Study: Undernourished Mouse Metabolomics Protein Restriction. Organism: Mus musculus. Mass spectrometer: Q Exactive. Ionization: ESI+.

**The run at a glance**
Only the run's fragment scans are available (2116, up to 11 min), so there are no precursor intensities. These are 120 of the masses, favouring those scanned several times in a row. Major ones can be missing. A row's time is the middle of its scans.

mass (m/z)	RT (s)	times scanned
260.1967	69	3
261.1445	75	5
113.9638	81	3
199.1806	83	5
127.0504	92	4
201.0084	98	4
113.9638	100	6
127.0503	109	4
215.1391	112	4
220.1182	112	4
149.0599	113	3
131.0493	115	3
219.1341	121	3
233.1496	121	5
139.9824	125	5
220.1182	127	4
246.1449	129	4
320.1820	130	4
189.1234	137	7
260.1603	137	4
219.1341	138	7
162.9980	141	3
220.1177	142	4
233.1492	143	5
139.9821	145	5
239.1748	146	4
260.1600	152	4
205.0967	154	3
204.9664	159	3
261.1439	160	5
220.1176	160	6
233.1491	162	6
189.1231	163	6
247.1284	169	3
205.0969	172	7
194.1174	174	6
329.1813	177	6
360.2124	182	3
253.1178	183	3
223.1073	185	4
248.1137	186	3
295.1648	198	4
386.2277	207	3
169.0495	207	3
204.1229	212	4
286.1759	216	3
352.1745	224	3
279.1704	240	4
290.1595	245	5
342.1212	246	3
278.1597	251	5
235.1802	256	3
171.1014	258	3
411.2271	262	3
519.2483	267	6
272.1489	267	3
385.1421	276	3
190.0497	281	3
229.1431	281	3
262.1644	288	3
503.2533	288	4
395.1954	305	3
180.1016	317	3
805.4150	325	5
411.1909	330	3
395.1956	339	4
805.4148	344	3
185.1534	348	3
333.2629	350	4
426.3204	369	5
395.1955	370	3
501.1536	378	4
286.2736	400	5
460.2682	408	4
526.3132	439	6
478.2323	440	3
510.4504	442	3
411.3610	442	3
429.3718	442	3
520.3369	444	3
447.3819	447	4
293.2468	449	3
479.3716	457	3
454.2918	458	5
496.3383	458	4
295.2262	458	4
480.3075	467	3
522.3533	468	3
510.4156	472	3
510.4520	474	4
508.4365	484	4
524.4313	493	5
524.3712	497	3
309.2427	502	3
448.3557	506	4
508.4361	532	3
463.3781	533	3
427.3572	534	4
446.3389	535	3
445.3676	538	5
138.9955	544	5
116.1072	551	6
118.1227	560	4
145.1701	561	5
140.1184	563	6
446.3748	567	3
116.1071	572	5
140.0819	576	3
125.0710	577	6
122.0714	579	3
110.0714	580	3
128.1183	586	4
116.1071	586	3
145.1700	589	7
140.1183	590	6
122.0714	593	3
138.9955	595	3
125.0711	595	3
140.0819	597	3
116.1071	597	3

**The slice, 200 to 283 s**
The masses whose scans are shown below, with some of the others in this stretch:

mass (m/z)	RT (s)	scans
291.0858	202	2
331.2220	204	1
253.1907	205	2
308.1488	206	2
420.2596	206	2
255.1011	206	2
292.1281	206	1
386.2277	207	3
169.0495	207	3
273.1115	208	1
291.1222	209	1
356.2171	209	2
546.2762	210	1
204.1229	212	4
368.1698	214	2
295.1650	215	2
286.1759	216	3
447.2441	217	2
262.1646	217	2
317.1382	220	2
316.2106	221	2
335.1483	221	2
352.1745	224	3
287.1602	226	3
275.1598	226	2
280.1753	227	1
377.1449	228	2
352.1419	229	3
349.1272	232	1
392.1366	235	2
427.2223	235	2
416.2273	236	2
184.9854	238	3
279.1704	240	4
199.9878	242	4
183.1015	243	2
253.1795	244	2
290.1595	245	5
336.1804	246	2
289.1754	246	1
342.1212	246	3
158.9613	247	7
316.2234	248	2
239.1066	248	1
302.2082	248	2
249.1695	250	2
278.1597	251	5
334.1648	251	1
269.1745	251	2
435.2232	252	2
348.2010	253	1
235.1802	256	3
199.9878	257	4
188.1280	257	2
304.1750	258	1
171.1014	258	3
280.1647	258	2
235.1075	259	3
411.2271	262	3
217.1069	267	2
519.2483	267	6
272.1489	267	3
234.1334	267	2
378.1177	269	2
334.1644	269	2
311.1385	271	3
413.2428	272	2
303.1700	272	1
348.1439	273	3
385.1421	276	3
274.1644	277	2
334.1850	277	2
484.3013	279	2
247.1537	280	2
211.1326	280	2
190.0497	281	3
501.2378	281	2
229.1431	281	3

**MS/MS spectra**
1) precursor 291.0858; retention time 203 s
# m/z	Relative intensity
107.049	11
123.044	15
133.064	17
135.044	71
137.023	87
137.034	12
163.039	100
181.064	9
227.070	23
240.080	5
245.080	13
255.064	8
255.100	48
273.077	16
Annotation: The ion is C15H15O6+. Confidence 1.00.
Peak formulas, by exact mass:
107.049 C7H7O+
123.044 C7H7O2+
133.064 C9H9O+
135.044 C8H7O2+
137.023 C7H5O3+
163.039 C9H7O3+
181.064 C13H9O+
227.070 C14H11O3+ loss of CH2O2 + H2O
245.080 C14H13O4+ loss of CH2O2
255.064 C15H11O4+ loss of 2 H2O
273.077 C15H13O5+ loss of H2O

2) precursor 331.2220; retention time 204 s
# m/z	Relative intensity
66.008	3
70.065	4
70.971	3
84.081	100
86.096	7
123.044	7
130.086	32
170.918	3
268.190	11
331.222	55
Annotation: C16H31N2O5+; most likely C16H30N2O5 as [M+H]+. No structure assigned. Confidence 0.97. Class: Carboxylic acids and derivatives.
Peak formulas, by exact mass:
84.081 C5H10N+
86.096 C5H12N+
123.044 C7H7O2+
130.086 C6H12NO2+
268.190 C15H26NO3+ loss of CH5NO2
331.222 precursor
Candidates for C16H30N2O5 [M+H]+, with the chance of each:
NC(CCCCNC(=O)CCCCCCCCC(=O)O)C(=O)O (in silico) (0.12)
NCCCCC(NC(=O)CCCCCCCCC(=O)O)C(=O)O (in silico) (0.07)
something else (0.81)

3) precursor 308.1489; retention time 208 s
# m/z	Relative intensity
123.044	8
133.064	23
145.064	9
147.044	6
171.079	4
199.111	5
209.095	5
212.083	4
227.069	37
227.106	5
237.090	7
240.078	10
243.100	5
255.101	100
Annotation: C16H22NO5+; most likely C16H18O5 as [M+NH4]+. No structure assigned. Confidence 0.92.
Peak formulas, by exact mass:
123.044 C7H7O2+
133.064 C9H9O+
145.064 C10H9O+
147.044 C9H7O2+
199.111 C14H15O+
209.095 C15H13O+
227.069 C14H11O3+
227.106 C15H15O2+
237.090 C16H13O2+
243.100 C15H15O3+
255.101 C16H15O3+ loss of 2 H2O + NH3

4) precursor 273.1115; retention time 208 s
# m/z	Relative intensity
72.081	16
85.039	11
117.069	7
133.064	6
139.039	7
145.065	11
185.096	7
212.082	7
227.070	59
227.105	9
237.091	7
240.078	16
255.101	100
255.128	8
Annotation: Comes out with scan 3, and the two masses fit one molecule, C16H18O5, as [M+NH4]+ there and [M+H-H2O]+ here. The ion is then C16H17O4+.
Peak formulas, by exact mass:
117.069 C9H9+
133.064 C9H9O+
139.039 C7H7O3+
145.065 C10H9O+
185.096 C13H13O+ loss of C3H4O3
227.070 C14H11O3+ loss of C2H6O
227.105 C15H15O2+ loss of CH2O2
237.091 C16H13O2+ loss of 2 H2O
240.078 C15H12O3+•
255.101 C16H15O3+ loss of H2O

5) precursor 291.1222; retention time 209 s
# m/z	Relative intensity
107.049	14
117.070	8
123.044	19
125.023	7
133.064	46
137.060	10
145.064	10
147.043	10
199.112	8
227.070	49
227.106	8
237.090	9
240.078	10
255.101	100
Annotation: Comes out with scan 3, and together they fit one molecule, C16H18O5, as [M+NH4]+ there and [M+H]+ here. So this ion is probably C16H19O5+.
Peak formulas, by exact mass:
107.049 C7H7O+
117.070 C9H9+
123.044 C7H7O2+
125.023 C6H5O3+
133.064 C9H9O+
137.060 C8H9O2+
145.064 C10H9O+
147.043 C9H7O2+
199.112 C14H15O+ loss of C2H4O4
227.070 C14H11O3+
227.106 C15H15O2+ loss of CH2O2 + H2O
237.090 C16H13O2+ loss of 3 H2O
255.101 C16H15O3+ loss of 2 H2O

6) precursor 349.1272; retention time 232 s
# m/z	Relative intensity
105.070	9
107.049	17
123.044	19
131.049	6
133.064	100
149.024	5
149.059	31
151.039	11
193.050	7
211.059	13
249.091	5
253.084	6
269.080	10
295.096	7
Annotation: Tentative formulas, best first: C18H21O7+, score 0.71. Assuming C18H21O7+: fragments: 295.096 C18H15O4+, 269.080 C16H13O4+, 253.084 C16H13O3+, 249.091 C17H13O2+, 211.059 C10H11O5+, 193.050 C10H9O4+, 151.039 C8H7O3+, 149.059 C9H9O2+, 149.024 C8H5O3+, 133.064 C9H9O+, 131.049 C9H7O+, 123.044 C7H7O2+, 107.049 C7H7O+, 105.070 C8H9+. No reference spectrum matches.

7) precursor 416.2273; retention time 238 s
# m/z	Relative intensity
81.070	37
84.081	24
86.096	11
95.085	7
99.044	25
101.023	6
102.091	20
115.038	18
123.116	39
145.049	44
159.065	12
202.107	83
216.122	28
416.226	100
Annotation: C20H34NO8+; most likely C20H33NO8 as [M+H]+. No structure assigned. Confidence 0.80.
Peak formulas, by exact mass:
81.070 C6H9+
84.081 C5H10N+
86.096 C5H12N+
95.085 C7H11+
99.044 C5H7O2+
101.023 C4H5O3+
102.091 C5H12NO+
115.038 C5H7O3+
123.116 C9H15+
145.049 C6H9O4+
159.065 C7H11O4+
202.107 C9H16NO4+
216.122 C10H18NO4+
416.226 precursor
Candidates for C20H33NO8 [M+H]+, with the chance of each:
COC(=O)CCC(=O)OC1CC(C)(C)N(CCOC(=O)CCC(=O)O)C(C)(C)C1 (in silico) (0.18)
something else (0.82)

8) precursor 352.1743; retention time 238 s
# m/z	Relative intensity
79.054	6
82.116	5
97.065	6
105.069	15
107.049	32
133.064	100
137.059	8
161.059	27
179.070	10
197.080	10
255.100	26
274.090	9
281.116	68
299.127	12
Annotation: C18H26NO6+; most likely C18H22O6 as [M+NH4]+. No structure assigned. Confidence 0.85.
Peak formulas, by exact mass:
79.054 C6H7+
97.065 C6H9O+
105.069 C8H9+
107.049 C7H7O+
133.064 C9H9O+
137.059 C8H9O2+
161.059 C10H9O2+
179.070 C10H11O3+
197.080 C10H13O4+
255.100 C16H15O3+
281.116 C18H17O3+
299.127 C18H19O4+ loss of 2 H2O + NH3

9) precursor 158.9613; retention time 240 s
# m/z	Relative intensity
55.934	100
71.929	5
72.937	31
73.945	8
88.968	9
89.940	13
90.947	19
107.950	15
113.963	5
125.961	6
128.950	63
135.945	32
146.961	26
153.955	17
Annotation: Reads as inorganic or metal-containing ion. Confidence 0.80.

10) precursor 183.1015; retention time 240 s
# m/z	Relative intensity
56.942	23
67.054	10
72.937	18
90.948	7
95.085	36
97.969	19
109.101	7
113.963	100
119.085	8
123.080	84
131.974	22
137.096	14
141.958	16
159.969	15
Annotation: C10H15O3+; most likely C10H14O3 as [M+H]+. No structure assigned. Some main peaks are unassigned, so the spectrum may be mixed.

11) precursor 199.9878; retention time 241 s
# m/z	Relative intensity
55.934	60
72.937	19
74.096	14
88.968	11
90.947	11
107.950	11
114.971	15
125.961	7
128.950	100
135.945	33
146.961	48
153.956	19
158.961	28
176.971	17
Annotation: Reads as inorganic or metal-containing ion. Confidence 0.80.

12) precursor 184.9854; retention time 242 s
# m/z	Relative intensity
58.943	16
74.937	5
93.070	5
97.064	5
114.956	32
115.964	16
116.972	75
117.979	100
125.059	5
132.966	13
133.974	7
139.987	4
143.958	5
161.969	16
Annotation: Reads as inorganic or metal-containing ion. Confidence 0.80.

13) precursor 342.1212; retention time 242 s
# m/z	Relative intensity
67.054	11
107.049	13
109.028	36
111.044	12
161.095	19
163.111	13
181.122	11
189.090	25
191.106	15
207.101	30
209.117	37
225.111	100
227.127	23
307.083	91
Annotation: Best ion formula, uncertain: C12H24NO8S+. Some main peaks are unassigned, so the spectrum may be mixed.

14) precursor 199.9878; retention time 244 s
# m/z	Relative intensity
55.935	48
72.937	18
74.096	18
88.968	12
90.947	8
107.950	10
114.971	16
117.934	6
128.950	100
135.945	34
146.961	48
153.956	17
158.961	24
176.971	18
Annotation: Reads as inorganic or metal-containing ion. Confidence 0.80.

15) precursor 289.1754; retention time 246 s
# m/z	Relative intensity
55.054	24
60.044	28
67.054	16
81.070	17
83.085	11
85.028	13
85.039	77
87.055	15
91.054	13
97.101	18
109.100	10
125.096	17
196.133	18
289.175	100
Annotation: Formula C13H24N2O5 ([M+H]+), rings plus double bonds: 3. No structure assigned.
Peak formulas, by exact mass:
55.054 C4H7+
60.044 C2H6NO+
67.054 C5H7+
81.070 C6H9+
83.085 C6H11+
85.028 C4H5O2+
85.039 C3H5N2O+
87.055 C3H7N2O+
91.054 C7H7+
97.101 C7H13+
109.100 C8H13+
125.096 C8H13O+
196.133 C11H18NO2+ loss of C2H7NO3
289.175 precursor

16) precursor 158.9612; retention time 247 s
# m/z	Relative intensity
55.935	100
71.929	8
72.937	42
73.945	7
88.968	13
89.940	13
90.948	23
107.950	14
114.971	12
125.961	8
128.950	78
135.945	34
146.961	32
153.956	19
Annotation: Reads as inorganic or metal-containing ion. Confidence 0.80.

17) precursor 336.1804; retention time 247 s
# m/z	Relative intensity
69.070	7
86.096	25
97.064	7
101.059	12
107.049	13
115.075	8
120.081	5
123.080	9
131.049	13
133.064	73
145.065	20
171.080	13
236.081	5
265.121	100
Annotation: The ion is C18H26NO5+. This scan alone may not settle the call. Confidence 0.97.
Peak formulas, by exact mass:
69.070 C5H9+
97.064 C6H9O+
101.059 C5H9O2+
107.049 C7H7O+
115.075 C6H11O2+
123.080 C8H11O+
131.049 C9H7O+
133.064 C9H9O+
145.065 C10H9O+
171.080 C12H11O+
265.121 C18H17O2+

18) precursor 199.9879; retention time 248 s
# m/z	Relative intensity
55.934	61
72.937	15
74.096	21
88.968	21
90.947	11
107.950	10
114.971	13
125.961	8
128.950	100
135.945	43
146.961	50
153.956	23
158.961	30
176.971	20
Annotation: Reads as inorganic or metal-containing ion. Confidence 0.80.

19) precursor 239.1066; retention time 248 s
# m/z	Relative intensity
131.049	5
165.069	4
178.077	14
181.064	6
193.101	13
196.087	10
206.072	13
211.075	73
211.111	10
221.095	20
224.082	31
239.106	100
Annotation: The ion is C16H15O2+. Confidence 1.00.
Peak formulas, by exact mass:
131.049 C9H7O+
165.069 C13H9+ loss of C3H6O2
178.077 C14H10+•
181.064 C13H9O+ loss of C3H6O
193.101 C15H13+ loss of CH2O2
196.087 C14H12O+•
206.072 C15H10O+•
211.075 C14H11O2+ loss of C2H4
211.111 C15H15O+ loss of CO
221.095 C16H13O+ loss of H2O
224.082 C15H12O2+•
239.106 precursor
Candidates for C16H14O2 [M+H]+, with the chance of each:
4,5,9,10-tetrahydropyrene-2,7-diol, Oc1cc2c3c(c1)CCc1cc(O)cc(c1-3)CC2 (0.10)
something else (0.90)

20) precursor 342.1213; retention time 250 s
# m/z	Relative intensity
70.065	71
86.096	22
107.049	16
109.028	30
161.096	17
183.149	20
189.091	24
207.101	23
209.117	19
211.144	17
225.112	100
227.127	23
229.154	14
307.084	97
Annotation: Best ion formula, uncertain: C12H24NO8S+. Confidence 0.59.
Peak formulas, by exact mass:
107.049 C7H7O+
109.028 C6H5O2+
161.096 C11H13O+
307.084 C12H19O7S+ loss of H2O + NH3

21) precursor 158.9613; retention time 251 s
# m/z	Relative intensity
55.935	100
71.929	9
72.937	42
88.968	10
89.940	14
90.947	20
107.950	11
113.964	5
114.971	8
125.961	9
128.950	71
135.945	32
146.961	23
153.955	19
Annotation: Reads as salt cluster ion. Confidence 0.80.

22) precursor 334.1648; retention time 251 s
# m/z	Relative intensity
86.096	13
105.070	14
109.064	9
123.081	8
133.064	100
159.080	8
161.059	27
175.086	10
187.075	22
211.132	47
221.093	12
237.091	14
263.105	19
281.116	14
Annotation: Best ion formula, uncertain: C18H24NO5+. Confidence 0.60.
Peak formulas, by exact mass:
105.070 C8H9+
109.064 C7H9O+
123.081 C8H11O+
133.064 C9H9O+
159.080 C11H11O+
161.059 C10H9O2+
187.075 C12H11O2+
211.132 C12H19O3+
237.091 C16H13O2+
263.105 C18H15O2+
281.116 C18H17O3+ loss of 2 H2O + NH3

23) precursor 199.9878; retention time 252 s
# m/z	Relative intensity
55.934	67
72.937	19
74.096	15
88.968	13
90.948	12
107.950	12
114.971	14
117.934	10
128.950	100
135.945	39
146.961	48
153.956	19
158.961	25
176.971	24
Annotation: Reads as inorganic or metal-containing ion. Confidence 0.80.

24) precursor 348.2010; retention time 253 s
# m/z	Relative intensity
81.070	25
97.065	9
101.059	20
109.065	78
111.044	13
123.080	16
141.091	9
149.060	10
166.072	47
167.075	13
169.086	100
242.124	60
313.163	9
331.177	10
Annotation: The ion is C16H30NO7+. Confidence 0.94.
Peak formulas, by exact mass:
81.070 C6H9+
97.065 C6H9O+
101.059 C5H9O2+
109.065 C7H9O+
111.044 C6H7O2+
123.080 C8H11O+
141.091 C8H13O2+
149.060 C9H9O2+
166.072 C5H12NO5+
169.086 C9H13O3+
242.124 C8H20NO7+
313.163 C16H25O6+ loss of H2O + NH3

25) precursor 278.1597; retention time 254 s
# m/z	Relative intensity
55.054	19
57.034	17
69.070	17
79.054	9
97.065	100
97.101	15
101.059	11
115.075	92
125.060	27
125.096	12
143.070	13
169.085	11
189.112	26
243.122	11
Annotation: C12H24NO6+; most likely C12H20O6 as [M+NH4]+. No structure assigned. Confidence 0.88.
Peak formulas, by exact mass:
55.054 C4H7+
57.034 C3H5O+
69.070 C5H9+
79.054 C6H7+
97.065 C6H9O+
97.101 C7H13+
101.059 C5H9O2+
115.075 C6H11O2+
125.060 C7H9O2+
125.096 C8H13O+
143.070 C7H11O3+
169.085 C9H13O3+
189.112 C9H17O4+ loss of C3H7NO2
243.122 C12H19O5+ loss of H2O + NH3

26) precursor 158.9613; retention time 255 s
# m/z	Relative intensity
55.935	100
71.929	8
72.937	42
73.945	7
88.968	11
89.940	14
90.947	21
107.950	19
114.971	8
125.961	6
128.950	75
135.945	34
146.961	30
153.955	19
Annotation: Reads as salt cluster ion. Confidence 0.80.

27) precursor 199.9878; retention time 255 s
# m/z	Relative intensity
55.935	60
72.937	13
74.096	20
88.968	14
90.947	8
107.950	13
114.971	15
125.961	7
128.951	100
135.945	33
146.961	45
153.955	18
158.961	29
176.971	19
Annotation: Reads as inorganic or metal-containing ion. Confidence 0.80.

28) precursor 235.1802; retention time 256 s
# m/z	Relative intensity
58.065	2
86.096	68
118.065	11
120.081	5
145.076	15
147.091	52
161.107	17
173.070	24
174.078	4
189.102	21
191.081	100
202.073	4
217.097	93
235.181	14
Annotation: C14H23N2O+; most likely C14H22N2O as [M+H]+. No structure assigned.

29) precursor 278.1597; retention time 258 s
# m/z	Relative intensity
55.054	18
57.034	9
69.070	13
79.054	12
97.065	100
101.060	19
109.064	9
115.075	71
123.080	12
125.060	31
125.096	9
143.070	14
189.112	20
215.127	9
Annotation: C12H24NO6+; most likely C12H20O6 as [M+NH4]+. No structure assigned. Confidence 0.88.
Peak formulas, by exact mass:
55.054 C4H7+
57.034 C3H5O+
69.070 C5H9+
79.054 C6H7+
97.065 C6H9O+
101.060 C5H9O2+
109.064 C7H9O+
115.075 C6H11O2+
123.080 C8H11O+
125.060 C7H9O2+
125.096 C8H13O+
143.070 C7H11O3+
189.112 C9H17O4+ loss of C3H7NO2
215.127 C11H19O4+ loss of CH5NO2

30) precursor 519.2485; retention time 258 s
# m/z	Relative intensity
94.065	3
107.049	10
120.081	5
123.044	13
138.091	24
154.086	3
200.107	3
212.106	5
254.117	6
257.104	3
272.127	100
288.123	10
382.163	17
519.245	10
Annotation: Best ion formula, uncertain: C30H35N2O6+. Confidence 0.66.
Peak formulas, by exact mass:
107.049 C7H7O+
120.081 C8H10N+
123.044 C7H7O2+
138.091 C8H12NO+
212.106 C14H14NO+
254.117 C16H16NO2+
272.127 C16H18NO3+
288.123 C16H18NO4+
382.163 C22H24NO5+
519.245 precursor

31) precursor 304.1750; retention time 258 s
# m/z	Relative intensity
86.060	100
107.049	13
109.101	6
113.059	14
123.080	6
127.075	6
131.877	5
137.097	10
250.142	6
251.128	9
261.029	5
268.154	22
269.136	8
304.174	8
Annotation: C14H26NO6+; most likely C14H25NO6 as [M+H]+. No structure assigned. Confidence 0.91.
Peak formulas, by exact mass:
86.060 C4H8NO+
107.049 C7H7O+
109.101 C8H13+
113.059 C6H9O2+
123.080 C8H11O+
127.075 C7H11O2+
137.097 C9H13O+
250.142 C14H20NO3+ loss of 3 H2O
251.128 C14H19O4+ loss of 2 H2O + NH3
268.154 C14H22NO4+ loss of 2 H2O
269.136 C14H21O5+ loss of H2O + NH3
304.174 precursor
Candidates for C14H25NO6 [M+H]+, with the chance of each:
O=C(O)CCCNC(=O)CCCCCCCC(O)C(=O)O (in silico) (0.12)
O=C(O)CCCCCCCC(O)C(=O)NCCCC(=O)O (in silico) (0.06)
something else (0.82)

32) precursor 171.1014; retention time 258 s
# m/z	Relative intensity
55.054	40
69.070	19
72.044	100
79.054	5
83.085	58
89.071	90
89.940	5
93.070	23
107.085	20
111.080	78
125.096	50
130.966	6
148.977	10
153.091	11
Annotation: C9H15O3+; most likely C9H14O3 as [M+H]+. No structure assigned. Confidence 0.83.
Peak formulas, by exact mass:
55.054 C4H7+
69.070 C5H9+
79.054 C6H7+ loss of C3H8O3
83.085 C6H11+ loss of C3H4O3
93.070 C7H9+ loss of C2H6O3
107.085 C8H11+ loss of CH2O2 + H2O
111.080 C7H11O+ loss of C2H4O2
125.096 C8H13O+ loss of CH2O2
153.091 C9H13O2+ loss of H2O

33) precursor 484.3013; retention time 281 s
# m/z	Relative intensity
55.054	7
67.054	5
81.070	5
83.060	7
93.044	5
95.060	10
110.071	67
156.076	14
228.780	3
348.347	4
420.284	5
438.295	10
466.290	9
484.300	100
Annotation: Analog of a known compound (CCCCCCCCCCCC(=O)NC(Cc1c[nH]cn1)C(=O)O); mass difference +146.0579, +C6H10O4. Formula C24H41N3O7, [M+H]+. The link is tentative.
Peak formulas, by exact mass:
67.054 C5H7+
81.070 C6H9+
83.060 C4H7N2+
93.044 C5H5N2+
95.060 C5H7N2+
110.071 C5H8N3+
156.076 C6H10N3O2+
438.295 C23H40N3O5+ loss of CH2O2
466.290 C24H40N3O6+ loss of H2O
484.300 precursor

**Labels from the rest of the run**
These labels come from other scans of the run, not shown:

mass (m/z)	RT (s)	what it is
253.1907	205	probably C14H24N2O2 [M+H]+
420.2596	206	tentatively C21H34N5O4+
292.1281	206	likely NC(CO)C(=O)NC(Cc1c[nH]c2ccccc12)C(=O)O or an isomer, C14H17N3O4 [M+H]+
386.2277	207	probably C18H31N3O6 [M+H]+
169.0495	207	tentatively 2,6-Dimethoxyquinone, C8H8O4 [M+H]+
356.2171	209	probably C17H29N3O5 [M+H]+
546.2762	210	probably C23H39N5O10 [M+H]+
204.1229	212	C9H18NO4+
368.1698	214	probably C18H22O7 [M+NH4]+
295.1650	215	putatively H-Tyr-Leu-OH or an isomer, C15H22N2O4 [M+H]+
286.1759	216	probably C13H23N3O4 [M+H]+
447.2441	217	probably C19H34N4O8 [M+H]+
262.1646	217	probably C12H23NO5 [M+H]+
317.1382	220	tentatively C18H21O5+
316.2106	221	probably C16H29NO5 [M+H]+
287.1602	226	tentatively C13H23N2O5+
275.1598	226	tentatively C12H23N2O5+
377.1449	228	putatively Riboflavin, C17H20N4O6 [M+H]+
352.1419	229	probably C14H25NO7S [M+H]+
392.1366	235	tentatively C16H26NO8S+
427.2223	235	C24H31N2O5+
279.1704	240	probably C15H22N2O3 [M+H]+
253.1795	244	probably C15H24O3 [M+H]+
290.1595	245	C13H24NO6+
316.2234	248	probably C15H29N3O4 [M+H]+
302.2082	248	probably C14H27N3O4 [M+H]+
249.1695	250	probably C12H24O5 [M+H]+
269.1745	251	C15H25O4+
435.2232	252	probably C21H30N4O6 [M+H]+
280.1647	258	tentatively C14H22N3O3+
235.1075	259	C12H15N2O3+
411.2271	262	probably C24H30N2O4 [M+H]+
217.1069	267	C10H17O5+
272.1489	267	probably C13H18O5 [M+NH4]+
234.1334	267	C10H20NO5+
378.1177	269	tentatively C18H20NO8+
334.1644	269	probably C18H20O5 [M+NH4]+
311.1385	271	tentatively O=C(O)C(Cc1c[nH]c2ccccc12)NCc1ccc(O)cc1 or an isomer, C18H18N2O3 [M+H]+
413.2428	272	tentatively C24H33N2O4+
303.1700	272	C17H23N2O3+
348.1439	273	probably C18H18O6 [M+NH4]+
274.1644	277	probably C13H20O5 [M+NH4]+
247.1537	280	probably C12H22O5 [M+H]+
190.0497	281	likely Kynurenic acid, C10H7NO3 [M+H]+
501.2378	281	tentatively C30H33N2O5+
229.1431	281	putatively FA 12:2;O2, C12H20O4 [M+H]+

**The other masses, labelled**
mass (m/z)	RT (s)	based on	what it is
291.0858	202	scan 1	C15H15O6+
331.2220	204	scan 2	probably C16H30N2O5 [M+H]+
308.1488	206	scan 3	probably C16H18O5 [M+NH4]+
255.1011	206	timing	probably [M+H-2H2O]+ of the molecule that gives 308.1488 (C16H18O5)
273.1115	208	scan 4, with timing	probably [M+H-H2O]+ of the molecule that gives 308.1488 (C16H18O5)
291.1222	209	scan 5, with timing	probably [M+H]+ of the molecule that gives 308.1488 (C16H18O5)
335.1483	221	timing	probably [M+H]+ of the molecule that gives 352.1745 (C18H22O6)
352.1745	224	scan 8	probably C18H22O6 [M+NH4]+
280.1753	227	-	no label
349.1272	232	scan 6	no label
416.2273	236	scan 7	probably C20H33NO8 [M+H]+
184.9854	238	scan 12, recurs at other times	probably an inorganic or metal-containing ion (perhaps background, or a peak's tail)
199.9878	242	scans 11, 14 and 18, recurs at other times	probably an inorganic or metal-containing ion (perhaps background, or a peak's tail)
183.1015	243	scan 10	probably C10H14O3 [M+H]+ (the spectrum may be mixed)
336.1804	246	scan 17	probably C18H26NO5+
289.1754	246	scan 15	probably C13H24N2O5 [M+H]+
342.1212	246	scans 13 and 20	tentatively C12H24NO8S+ (the spectrum may be mixed)
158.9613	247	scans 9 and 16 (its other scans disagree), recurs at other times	probably an inorganic or metal-containing ion (perhaps background, or a peak's tail)
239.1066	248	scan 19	C16H15O2+
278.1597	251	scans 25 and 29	probably C12H20O6 [M+NH4]+
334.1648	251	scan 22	tentatively C18H24NO5+
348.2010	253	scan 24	C16H30NO7+
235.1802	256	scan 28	probably C14H22N2O [M+H]+
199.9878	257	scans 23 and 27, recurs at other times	probably an inorganic or metal-containing ion (perhaps background, or a peak's tail)
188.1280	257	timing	probably [M+NH4]+ of the molecule that gives 171.1014 (C9H14O3)
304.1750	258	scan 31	probably C14H25NO6 [M+H]+
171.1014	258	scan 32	probably C9H14O3 [M+H]+
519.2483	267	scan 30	tentatively C30H35N2O6+
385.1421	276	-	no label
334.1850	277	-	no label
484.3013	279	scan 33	probably C24H41N3O7 [M+H]+
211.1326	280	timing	probably [M+H-H2O]+ of the molecule that gives 229.1431 (putatively FA 12:2;O2)

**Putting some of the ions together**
- At 206 s, 4 masses probably come from one molecule, C16H18O5: 308.1488 [M+NH4]+, 291.1222 [M+H]+, 273.1115 [M+H-H2O]+ and 255.1011 [M+H-2H2O]+.
- At 224 s, 2 masses probably come from one molecule, C18H22O6: 352.1745 [M+NH4]+ and 335.1483 [M+H]+.
- At 258 s, 2 masses probably come from one molecule, C9H14O3: 171.1014 [M+H]+ and 188.1280 [M+NH4]+.
- At 281 s, 2 masses probably come from one molecule, putatively FA 12:2;O2 (C12H20O4): 229.1431 [M+H]+ and 211.1326 [M+H-H2O]+.